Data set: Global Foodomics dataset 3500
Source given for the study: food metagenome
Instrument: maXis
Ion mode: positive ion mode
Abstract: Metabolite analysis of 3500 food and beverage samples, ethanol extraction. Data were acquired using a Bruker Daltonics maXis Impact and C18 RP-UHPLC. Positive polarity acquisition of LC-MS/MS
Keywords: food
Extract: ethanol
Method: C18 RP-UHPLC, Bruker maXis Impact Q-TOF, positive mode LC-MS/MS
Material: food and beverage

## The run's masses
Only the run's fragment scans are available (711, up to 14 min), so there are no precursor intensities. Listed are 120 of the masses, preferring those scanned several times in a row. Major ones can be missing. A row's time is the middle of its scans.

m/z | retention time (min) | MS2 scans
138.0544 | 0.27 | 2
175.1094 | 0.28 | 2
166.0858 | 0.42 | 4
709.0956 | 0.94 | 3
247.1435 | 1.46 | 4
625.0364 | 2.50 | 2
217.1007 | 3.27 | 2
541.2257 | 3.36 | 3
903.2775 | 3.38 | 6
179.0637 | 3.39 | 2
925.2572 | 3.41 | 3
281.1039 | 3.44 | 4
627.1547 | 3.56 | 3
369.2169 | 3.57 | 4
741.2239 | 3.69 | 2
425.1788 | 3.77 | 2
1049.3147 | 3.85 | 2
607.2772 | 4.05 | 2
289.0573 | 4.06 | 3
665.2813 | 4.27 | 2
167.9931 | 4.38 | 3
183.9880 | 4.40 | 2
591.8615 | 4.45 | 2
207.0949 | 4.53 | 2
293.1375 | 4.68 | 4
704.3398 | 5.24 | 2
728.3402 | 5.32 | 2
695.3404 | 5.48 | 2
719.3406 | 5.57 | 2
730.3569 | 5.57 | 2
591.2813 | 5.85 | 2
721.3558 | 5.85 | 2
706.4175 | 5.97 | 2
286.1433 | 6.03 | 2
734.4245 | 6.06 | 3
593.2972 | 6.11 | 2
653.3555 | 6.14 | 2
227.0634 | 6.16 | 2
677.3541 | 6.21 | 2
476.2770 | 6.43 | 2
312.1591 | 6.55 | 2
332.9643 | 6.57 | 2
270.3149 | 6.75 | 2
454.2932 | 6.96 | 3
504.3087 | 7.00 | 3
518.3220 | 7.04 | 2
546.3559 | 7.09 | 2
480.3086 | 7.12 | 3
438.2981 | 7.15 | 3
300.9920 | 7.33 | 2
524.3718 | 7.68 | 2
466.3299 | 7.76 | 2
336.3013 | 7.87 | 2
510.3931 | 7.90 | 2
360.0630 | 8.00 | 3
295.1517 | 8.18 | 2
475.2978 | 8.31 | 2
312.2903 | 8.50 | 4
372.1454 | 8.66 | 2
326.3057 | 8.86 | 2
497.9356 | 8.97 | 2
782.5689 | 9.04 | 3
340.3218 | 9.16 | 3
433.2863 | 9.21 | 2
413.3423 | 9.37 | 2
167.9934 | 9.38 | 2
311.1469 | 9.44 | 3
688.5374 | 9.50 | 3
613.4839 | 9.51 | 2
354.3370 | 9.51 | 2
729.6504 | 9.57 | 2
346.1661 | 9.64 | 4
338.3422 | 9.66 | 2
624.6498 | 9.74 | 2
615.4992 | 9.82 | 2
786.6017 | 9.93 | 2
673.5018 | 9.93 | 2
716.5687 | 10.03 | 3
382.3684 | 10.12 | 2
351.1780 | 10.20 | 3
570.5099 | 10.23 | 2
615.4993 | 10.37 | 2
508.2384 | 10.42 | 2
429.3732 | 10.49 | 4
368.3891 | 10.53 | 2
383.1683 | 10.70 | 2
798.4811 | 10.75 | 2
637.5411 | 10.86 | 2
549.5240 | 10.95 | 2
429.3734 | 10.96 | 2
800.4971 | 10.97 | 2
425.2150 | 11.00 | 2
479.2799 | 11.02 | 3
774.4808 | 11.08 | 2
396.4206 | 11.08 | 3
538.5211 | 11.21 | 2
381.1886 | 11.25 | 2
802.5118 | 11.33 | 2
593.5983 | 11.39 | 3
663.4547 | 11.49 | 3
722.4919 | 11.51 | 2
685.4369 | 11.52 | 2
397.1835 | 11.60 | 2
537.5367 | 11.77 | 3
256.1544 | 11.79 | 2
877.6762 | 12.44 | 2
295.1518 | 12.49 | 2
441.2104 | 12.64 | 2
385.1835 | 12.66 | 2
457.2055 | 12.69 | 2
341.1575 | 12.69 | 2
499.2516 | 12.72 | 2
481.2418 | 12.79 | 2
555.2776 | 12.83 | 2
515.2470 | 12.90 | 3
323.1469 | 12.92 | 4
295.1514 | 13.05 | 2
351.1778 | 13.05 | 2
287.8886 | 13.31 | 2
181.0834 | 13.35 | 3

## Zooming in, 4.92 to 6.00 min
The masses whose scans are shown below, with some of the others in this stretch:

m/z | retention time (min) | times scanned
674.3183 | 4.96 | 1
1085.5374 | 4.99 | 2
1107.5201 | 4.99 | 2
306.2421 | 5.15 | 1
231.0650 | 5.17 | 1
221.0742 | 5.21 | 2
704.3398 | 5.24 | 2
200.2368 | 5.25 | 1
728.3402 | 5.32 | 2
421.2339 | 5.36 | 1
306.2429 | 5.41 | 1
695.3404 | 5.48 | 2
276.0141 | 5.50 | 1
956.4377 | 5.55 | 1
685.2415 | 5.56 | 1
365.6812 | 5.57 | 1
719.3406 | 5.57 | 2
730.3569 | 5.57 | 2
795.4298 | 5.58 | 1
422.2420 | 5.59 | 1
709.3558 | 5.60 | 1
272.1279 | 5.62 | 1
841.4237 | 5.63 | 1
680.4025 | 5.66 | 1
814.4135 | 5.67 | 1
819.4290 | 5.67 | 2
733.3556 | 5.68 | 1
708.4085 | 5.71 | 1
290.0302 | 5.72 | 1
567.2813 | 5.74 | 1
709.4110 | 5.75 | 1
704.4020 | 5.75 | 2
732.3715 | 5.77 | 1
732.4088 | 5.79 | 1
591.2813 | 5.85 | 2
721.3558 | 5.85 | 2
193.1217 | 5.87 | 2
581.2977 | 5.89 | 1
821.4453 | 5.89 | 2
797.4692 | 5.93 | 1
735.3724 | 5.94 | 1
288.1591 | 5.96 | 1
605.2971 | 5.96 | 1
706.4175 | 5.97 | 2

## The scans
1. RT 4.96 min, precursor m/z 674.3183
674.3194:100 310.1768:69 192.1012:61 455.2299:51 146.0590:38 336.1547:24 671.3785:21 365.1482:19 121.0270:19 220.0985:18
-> No annotation.

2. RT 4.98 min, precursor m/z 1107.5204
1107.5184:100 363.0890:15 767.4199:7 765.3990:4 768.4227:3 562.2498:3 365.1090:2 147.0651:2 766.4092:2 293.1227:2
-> [M+Na]+ of C50H84O25; a weak lead is Capsianoside ii, C=CC(C)(CCC=C(C)CCC=C(C)CCC=C(C)COC1OC(C)C(O)C(OC2OC(COC3OC(C)C(O)C(O)C3O)C(O)C(O)C2O)C1O)OC1OC(CO)C(O)C(O)C1OC1OC(CO)C(O)C(O)C1O or something close to it. Estimated probability 0.52. Likely class: Prenol lipids.
Assigned peaks: 147.0651 C6H11O4+; 293.1227 C12H21O8+; 363.0890 C12H20NaO11+; 765.3990 C38H62NaO14+; 1107.5184 C50H84NaO25+ precursor

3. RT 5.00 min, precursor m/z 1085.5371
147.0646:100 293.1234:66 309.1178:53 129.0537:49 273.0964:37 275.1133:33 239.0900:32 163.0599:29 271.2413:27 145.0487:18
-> Comes out with scan 2, and together they fit one molecule, C50H84O25, as [M+Na]+ there and [M+H]+ here. Neutral formula C50H84O25 ([M+H]+); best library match Capsianoside ii, SMILES C=CC(C)(CCC=C(C)CCC=C(C)CCC=C(C)COC1OC(C)C(O)C(OC2OC(COC3OC(C)C(O)C(O)C3O)C(O)C(O)C2O)C1O)OC1OC(CO)C(O)C(O)C1OC1OC(CO)C(O)C(O)C1O. No standard was run, so an isomer is possible.
Assigned peaks: 129.0537 C6H9O3+; 145.0487 C6H9O4+; 147.0646 C6H11O4+; 163.0599 C6H11O5+; 239.0900 C12H15O5+; 271.2413 C20H31+; 273.0964 C12H17O7+; 275.1133 C12H19O7+; 293.1234 C12H21O8+; 309.1178 C12H21O9+

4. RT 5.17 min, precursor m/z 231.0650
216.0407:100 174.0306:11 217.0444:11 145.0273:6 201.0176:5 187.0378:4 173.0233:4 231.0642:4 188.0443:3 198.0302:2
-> Ion C13H11O4+, likely [M+H]+ of C13H10O4; structure open. Estimated probability 0.99.
Chance of each structure for C13H10O4 [M+H]+: 1-(4-methoxyfuro[2,3-f][1]benzofuran-8-yl)ethanone, COc1c2ccoc2c(C(C)=O)c2ccoc12: 9%; Coriandrin, COc1c2ccoc2cc2cc(C)oc(=O)c12: 8%; Visnagin, COc1c2ccoc2cc2oc(C)cc(=O)c12: 5%; not listed: 78%
Assigned peaks: 145.0273 C9H5O2+; 174.0306 C10H6O3+•; 187.0378 C11H7O3+; 216.0407 C12H8O4+•; 231.0642 C13H11O4+ precursor

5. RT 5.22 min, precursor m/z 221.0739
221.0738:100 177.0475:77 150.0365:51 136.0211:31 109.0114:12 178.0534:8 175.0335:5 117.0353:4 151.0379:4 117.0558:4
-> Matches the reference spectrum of 2-(4-Morpholinyl)benzothiazole. Formula C11H12N2OS, ion [M+H]+, structure c1ccc2sc(N3CCOCC3)nc2c1. (Organoheterocyclic compounds > Benzothiazoles).
Assigned peaks: 109.0114 C6H5S+; 136.0211 C7H6NS+ (piece *c1nc2ccccc2s1); 150.0365 C8H8NS+; 177.0475 C9H9N2S+; 221.0738 C11H13N2OS+ precursor

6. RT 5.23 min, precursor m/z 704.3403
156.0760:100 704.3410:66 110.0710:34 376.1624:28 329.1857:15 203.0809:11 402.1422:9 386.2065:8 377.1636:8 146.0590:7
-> By mass alone: 156.0760 C6H10N3O2+, 110.0710 C5H8N3+.

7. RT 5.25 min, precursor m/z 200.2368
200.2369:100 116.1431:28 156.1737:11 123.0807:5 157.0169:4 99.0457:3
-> Ion formula C13H30N+; adduct and structure open. Estimated probability 0.91. Likely class: Organonitrogen compounds.
Assigned peaks: 116.1431 C7H18N+; 156.1737 C10H22N+; 200.2369 C13H30N+ precursor

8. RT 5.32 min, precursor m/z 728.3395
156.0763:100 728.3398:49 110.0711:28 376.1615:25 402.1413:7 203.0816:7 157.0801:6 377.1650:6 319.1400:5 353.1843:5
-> Ion formula probably C38H46N7O8+. Estimated probability 0.54.
Assigned peaks: 110.0711 C5H8N3+; 156.0763 C6H10N3O2+; 203.0816 C11H11N2O2+; 319.1400 C15H19N4O4+; 353.1843 C21H25N2O3+; 376.1615 C17H22N5O5+; 728.3398 C38H46N7O8+ precursor

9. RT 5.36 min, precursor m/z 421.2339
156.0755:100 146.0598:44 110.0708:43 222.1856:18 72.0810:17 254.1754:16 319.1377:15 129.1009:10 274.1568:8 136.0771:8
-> By mass alone: 110.0708 C5H8N3+, 72.0810 C4H10N+.

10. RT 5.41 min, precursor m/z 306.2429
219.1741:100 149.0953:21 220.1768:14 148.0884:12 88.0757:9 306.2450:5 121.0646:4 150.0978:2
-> Ion formula C19H32NO2+; adduct and structure open. Estimated probability 1.00. Likely class: Benzene and substituted derivatives.
Assigned peaks: 88.0757 C4H10NO+; 148.0884 C10H12O+•; 149.0953 C10H13O+; 219.1741 C15H23O+; 306.2450 C19H32NO2+ precursor

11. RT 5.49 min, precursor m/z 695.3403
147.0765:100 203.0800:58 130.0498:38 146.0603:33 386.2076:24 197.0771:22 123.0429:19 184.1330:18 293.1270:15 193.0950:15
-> By mass alone: 147.0765 C5H11N2O3+, 130.0498 C5H8NO3+.

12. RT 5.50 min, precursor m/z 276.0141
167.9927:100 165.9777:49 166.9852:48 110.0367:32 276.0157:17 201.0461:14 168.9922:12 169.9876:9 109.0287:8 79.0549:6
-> Ion C13H10NO2S2+, likely [M+H]+ of C13H9NO2S2; structure open. Estimated probability 0.94. Likely class: Benzothiazoles.
Chance of each structure for C13H9NO2S2 [M+H]+: 2-(1,3-benzothiazol-2-ylsulfanyl)benzene-1,4-diol, Oc1ccc(O)c(Sc2nc3ccccc3s2)c1: 20%; 4-(1,3-benzothiazol-2-ylsulfanyl)benzene-1,3-diol, Oc1ccc(Sc2nc3ccccc3s2)c(O)c1: 13%; Oc1ccc(Sc2nc3ccccc3s2)cc1O (in silico): 4%; not listed: 63%
Assigned peaks: 109.0287 C6H5O2+; 110.0367 C6H6O2+•; 165.9777 C7H4NS2+; 166.9852 C7H5NS2+•; 167.9927 C7H6NS2+; 276.0157 C13H10NO2S2+ precursor

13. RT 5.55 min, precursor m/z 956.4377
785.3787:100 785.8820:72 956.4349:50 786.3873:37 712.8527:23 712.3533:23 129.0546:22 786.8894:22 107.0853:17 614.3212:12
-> By mass alone: 129.0546 C6H9O3+, 107.0853 C8H11+.

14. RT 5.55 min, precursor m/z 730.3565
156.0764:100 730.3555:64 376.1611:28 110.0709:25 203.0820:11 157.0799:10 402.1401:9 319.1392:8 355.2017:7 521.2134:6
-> By mass alone: 156.0764 C6H10N3O2+, 110.0709 C5H8N3+. Candidate ion formulas, none certain: C37H52N3O12+, score 0.08.

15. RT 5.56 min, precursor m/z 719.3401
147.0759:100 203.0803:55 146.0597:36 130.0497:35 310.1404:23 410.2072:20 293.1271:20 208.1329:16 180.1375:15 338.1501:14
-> By mass alone: 147.0759 C5H11N2O3+, 130.0497 C5H8NO3+. Candidate ion formulas, none certain: C36H51N2O13+, score 0.28.

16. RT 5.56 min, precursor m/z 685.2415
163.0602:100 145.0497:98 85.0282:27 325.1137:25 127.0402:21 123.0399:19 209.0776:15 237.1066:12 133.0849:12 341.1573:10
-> Ion formula C24H45O22+; adduct and structure open. Estimated probability 0.97.
Assigned peaks: 85.0282 C4H5O2+; 133.0849 C6H13O3+; 145.0497 C6H9O4+; 163.0602 C6H11O5+; 325.1137 C12H21O10+; 341.1573 C17H25O7+

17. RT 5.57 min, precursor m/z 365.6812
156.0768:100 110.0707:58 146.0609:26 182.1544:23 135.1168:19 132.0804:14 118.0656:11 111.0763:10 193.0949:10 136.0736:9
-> By mass alone: 135.1168 C10H15+, 132.0804 C9H10N+, 118.0656 C8H8N+, 110.0707 C5H8N3+.

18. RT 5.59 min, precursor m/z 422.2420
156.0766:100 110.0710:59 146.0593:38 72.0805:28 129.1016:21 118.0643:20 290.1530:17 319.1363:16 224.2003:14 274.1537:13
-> By mass alone: 156.0766 C6H10N3O2+, 118.0643 C8H8N+, 110.0710 C5H8N3+, 72.0805 C4H10N+.

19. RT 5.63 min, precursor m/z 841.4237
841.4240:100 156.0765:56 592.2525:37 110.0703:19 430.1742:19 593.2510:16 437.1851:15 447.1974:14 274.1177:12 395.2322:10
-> Ion formula probably C42H65O17+. This scan alone may not settle the call.

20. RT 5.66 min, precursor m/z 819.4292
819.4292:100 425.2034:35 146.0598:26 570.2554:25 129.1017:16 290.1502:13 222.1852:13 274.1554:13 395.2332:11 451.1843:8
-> No confident match or formula.

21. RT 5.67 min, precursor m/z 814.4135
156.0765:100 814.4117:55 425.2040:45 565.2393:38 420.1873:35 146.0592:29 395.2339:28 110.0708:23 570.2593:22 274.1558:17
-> By mass alone: 156.0765 C6H10N3O2+, 110.0708 C5H8N3+.

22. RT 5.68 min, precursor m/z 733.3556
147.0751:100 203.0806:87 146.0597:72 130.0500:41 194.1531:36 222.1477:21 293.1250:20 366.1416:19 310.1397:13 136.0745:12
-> C37H44F3N10O3+ fits the precursor's mass; [M+H]+ of C37H43F3N10O3. Structure not assigned.
Assigned peaks: 130.0500 C5H8NO3+; 146.0597 C9H8NO+; 194.1531 C12H20NO+

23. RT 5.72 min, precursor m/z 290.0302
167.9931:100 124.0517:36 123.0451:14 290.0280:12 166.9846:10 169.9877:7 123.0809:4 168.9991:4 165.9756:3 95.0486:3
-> Candidate ion formulas, none certain: C5H14N3O7P2+, score 0.14.

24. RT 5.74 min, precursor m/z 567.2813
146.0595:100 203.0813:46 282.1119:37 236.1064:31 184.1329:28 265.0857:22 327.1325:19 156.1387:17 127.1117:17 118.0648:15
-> Ion formula probably C30H39N4O7+. Estimated probability 0.54.
Assigned peaks: 118.0648 C8H8N+; 127.1117 C8H15O+; 146.0595 C9H8NO+; 156.1387 C9H18NO+; 184.1329 C10H18NO2+; 203.0813 C11H11N2O2+; 236.1064 C16H14NO+; 265.0857 C17H13O3+; 282.1119 C17H16NO3+; 327.1325 C18H19N2O4+

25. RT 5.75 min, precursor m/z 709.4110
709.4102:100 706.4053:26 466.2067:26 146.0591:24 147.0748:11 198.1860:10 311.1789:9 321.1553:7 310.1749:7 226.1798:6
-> Unknown.

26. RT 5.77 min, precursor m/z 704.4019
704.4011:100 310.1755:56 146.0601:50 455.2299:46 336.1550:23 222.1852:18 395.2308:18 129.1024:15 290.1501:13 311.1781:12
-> By mass alone: 129.1024 C6H13N2O+.

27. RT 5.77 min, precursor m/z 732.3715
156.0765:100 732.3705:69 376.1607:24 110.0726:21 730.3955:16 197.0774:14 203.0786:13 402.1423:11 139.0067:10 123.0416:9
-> Ion formula probably C40H55NNaO10+. Another ion of the same compound would help confirm this.

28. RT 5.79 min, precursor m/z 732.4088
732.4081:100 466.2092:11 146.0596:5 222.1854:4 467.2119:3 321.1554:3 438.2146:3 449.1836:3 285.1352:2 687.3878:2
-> Neutral losses: CH3NO to 687.3878.

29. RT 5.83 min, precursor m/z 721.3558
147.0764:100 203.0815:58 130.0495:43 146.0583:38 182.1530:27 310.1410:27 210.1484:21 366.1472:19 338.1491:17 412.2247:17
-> By mass alone: 147.0764 C5H11N2O3+, 130.0495 C5H8NO3+.

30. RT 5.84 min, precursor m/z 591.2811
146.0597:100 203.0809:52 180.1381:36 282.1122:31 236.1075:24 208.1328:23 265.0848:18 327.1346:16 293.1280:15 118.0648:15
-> Ion formula probably C32H39N4O7+. Estimated probability 0.54.
Assigned peaks: 118.0648 C8H8N+; 146.0597 C9H8NO+; 180.1381 C11H18NO+; 203.0809 C11H11N2O2+; 208.1328 C12H18NO2+; 236.1075 C16H14NO+; 265.0848 C17H13O3+; 282.1122 C17H16NO3+; 293.1280 C18H17N2O2+; 327.1346 C18H19N2O4+

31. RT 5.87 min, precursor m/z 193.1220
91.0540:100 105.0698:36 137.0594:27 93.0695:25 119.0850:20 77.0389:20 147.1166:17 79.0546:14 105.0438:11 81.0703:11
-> [M+H]+ of C12H16O2; best candidate, uncertain: Senkyunolide A, CCCCC1OC(=O)C2=C1CCC=C2. Estimated probability 0.57.
Chance of each structure for C12H16O2 [M+H]+: Senkyunolide A, CCCCC1OC(=O)C2=C1CCC=C2: 57%; 3-butan-2-yl-4,5-dihydro-3H-2-benzofuran-1-one, CCC(C)C1OC(=O)C2=C1CCC=C2: 5%; not listed: 38%
Assigned peaks: 77.0389 C6H5+; 79.0546 C6H7+; 81.0703 C6H9+; 91.0540 C7H7+; 93.0695 C7H9+; 105.0698 C8H9+; 119.0850 C9H11+; 137.0594 C8H9O2+; 147.1166 C11H15+

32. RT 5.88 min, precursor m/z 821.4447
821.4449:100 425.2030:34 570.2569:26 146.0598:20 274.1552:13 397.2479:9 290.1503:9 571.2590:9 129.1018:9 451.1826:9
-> By mass alone: 129.1018 C6H13N2O+.

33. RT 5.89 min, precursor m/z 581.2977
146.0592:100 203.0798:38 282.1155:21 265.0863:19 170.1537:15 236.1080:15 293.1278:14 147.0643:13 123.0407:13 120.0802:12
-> Ion formula probably C31H41N4O7+. Estimated probability 0.74.
Assigned peaks: 120.0802 C8H10N+; 146.0592 C9H8NO+; 170.1537 C10H20NO+; 265.0863 C17H13O3+; 293.1278 C18H17N2O2+

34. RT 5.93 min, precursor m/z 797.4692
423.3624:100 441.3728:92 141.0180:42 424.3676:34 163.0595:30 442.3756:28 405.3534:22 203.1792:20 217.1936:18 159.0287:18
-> [M+H]+ of C42H68O14; a weak lead is Soyasaponin III, CC1(C)CC(O)C2(C)CCC3(C)C(=CCC4C5(C)CCC(OC6OC(C(=O)O)C(O)C(O)C6OC6OC(CO)C(O)C(O)C6O)C(C)(CO)C5CCC43C)C2C1 or something close to it. Estimated probability 0.69. Likely class: Prenol lipids.
Assigned peaks: 141.0180 C6H5O4+; 159.0287 C6H7O5+; 163.0595 C6H11O5+; 203.1792 C15H23+; 217.1936 C16H25+; 423.3624 C30H47O+; 441.3728 C30H49O2+

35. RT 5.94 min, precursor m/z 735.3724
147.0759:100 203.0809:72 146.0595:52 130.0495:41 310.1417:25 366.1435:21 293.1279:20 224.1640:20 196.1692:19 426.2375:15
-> By mass alone: 147.0759 C5H11N2O3+, 130.0495 C5H8NO3+.

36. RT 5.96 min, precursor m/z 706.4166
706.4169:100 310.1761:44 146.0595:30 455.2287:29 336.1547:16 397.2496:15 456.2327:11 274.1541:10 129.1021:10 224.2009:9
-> By mass alone: 129.1021 C6H13N2O+.

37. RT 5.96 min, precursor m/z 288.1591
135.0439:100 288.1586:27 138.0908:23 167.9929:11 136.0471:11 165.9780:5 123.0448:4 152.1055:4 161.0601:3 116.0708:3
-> Ion C17H22NO3+, likely [M+H]+ of C17H21NO3; structure open. This scan alone may not settle the call. Estimated probability 0.71.
Assigned peaks: 135.0439 C8H7O2+; 138.0908 C8H12NO+; 288.1586 C17H22NO3+ precursor

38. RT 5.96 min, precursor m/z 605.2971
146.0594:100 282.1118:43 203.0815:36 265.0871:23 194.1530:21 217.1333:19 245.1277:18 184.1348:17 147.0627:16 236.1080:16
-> No annotation.

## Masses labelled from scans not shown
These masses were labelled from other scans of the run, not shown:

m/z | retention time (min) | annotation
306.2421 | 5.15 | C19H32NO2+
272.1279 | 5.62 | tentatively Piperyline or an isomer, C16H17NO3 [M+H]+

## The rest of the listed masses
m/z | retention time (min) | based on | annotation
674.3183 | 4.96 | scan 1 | unknown
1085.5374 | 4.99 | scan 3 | putatively Capsianoside ii or an isomer, C50H84O25 [M+H]+
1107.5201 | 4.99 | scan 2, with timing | probably [M+Na]+ of the molecule that gives 1085.5374 (putatively Capsianoside ii or an isomer)
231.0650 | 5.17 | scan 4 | probably C13H10O4 [M+H]+
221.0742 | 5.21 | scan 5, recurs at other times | putatively 2-(4-Morpholinyl)benzothiazole, C11H12N2OS [M+H]+, usually a lab contaminant (perhaps background, or a peak's tail)
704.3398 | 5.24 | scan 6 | unknown
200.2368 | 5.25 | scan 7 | C13H30N+
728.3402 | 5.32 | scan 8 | tentatively C38H46N7O8+
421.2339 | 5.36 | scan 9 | unknown
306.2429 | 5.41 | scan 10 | C19H32NO2+
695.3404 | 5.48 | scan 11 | unknown
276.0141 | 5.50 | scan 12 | probably C13H9NO2S2 [M+H]+
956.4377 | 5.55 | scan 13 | unknown
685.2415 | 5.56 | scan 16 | C24H45O22+
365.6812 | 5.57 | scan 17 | unknown
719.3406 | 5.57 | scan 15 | unknown
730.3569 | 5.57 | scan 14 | unknown
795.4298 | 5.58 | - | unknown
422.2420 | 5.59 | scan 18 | unknown
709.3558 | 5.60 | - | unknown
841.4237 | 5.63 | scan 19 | tentatively C42H65O17+
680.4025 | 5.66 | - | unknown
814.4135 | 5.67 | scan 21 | unknown
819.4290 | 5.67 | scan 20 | unknown
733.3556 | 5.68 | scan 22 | probably C37H43F3N10O3 [M+H]+
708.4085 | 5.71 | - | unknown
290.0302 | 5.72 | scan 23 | unknown
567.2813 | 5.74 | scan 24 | tentatively C30H39N4O7+
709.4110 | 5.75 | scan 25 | unknown
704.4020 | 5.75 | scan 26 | unknown
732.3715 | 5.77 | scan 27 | tentatively C40H55NNaO10+
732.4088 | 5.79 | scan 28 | unknown
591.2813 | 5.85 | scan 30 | tentatively C32H39N4O7+
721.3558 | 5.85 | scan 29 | unknown
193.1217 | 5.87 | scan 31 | tentatively Senkyunolide A, C12H16O2 [M+H]+
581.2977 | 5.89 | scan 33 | tentatively C31H41N4O7+
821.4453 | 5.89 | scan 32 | unknown
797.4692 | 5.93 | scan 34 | tentatively Soyasaponin III or an isomer, C42H68O14 [M+H]+
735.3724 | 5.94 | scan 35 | unknown
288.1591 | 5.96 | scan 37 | probably C17H21NO3 [M+H]+
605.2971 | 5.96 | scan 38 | unknown
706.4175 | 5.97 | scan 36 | unknown

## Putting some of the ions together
- At 4.99 min, 2 masses probably come from one molecule, putatively Capsianoside ii or an isomer (C50H84O25): 1085.5374 [M+H]+ and 1107.5201 [M+Na]+.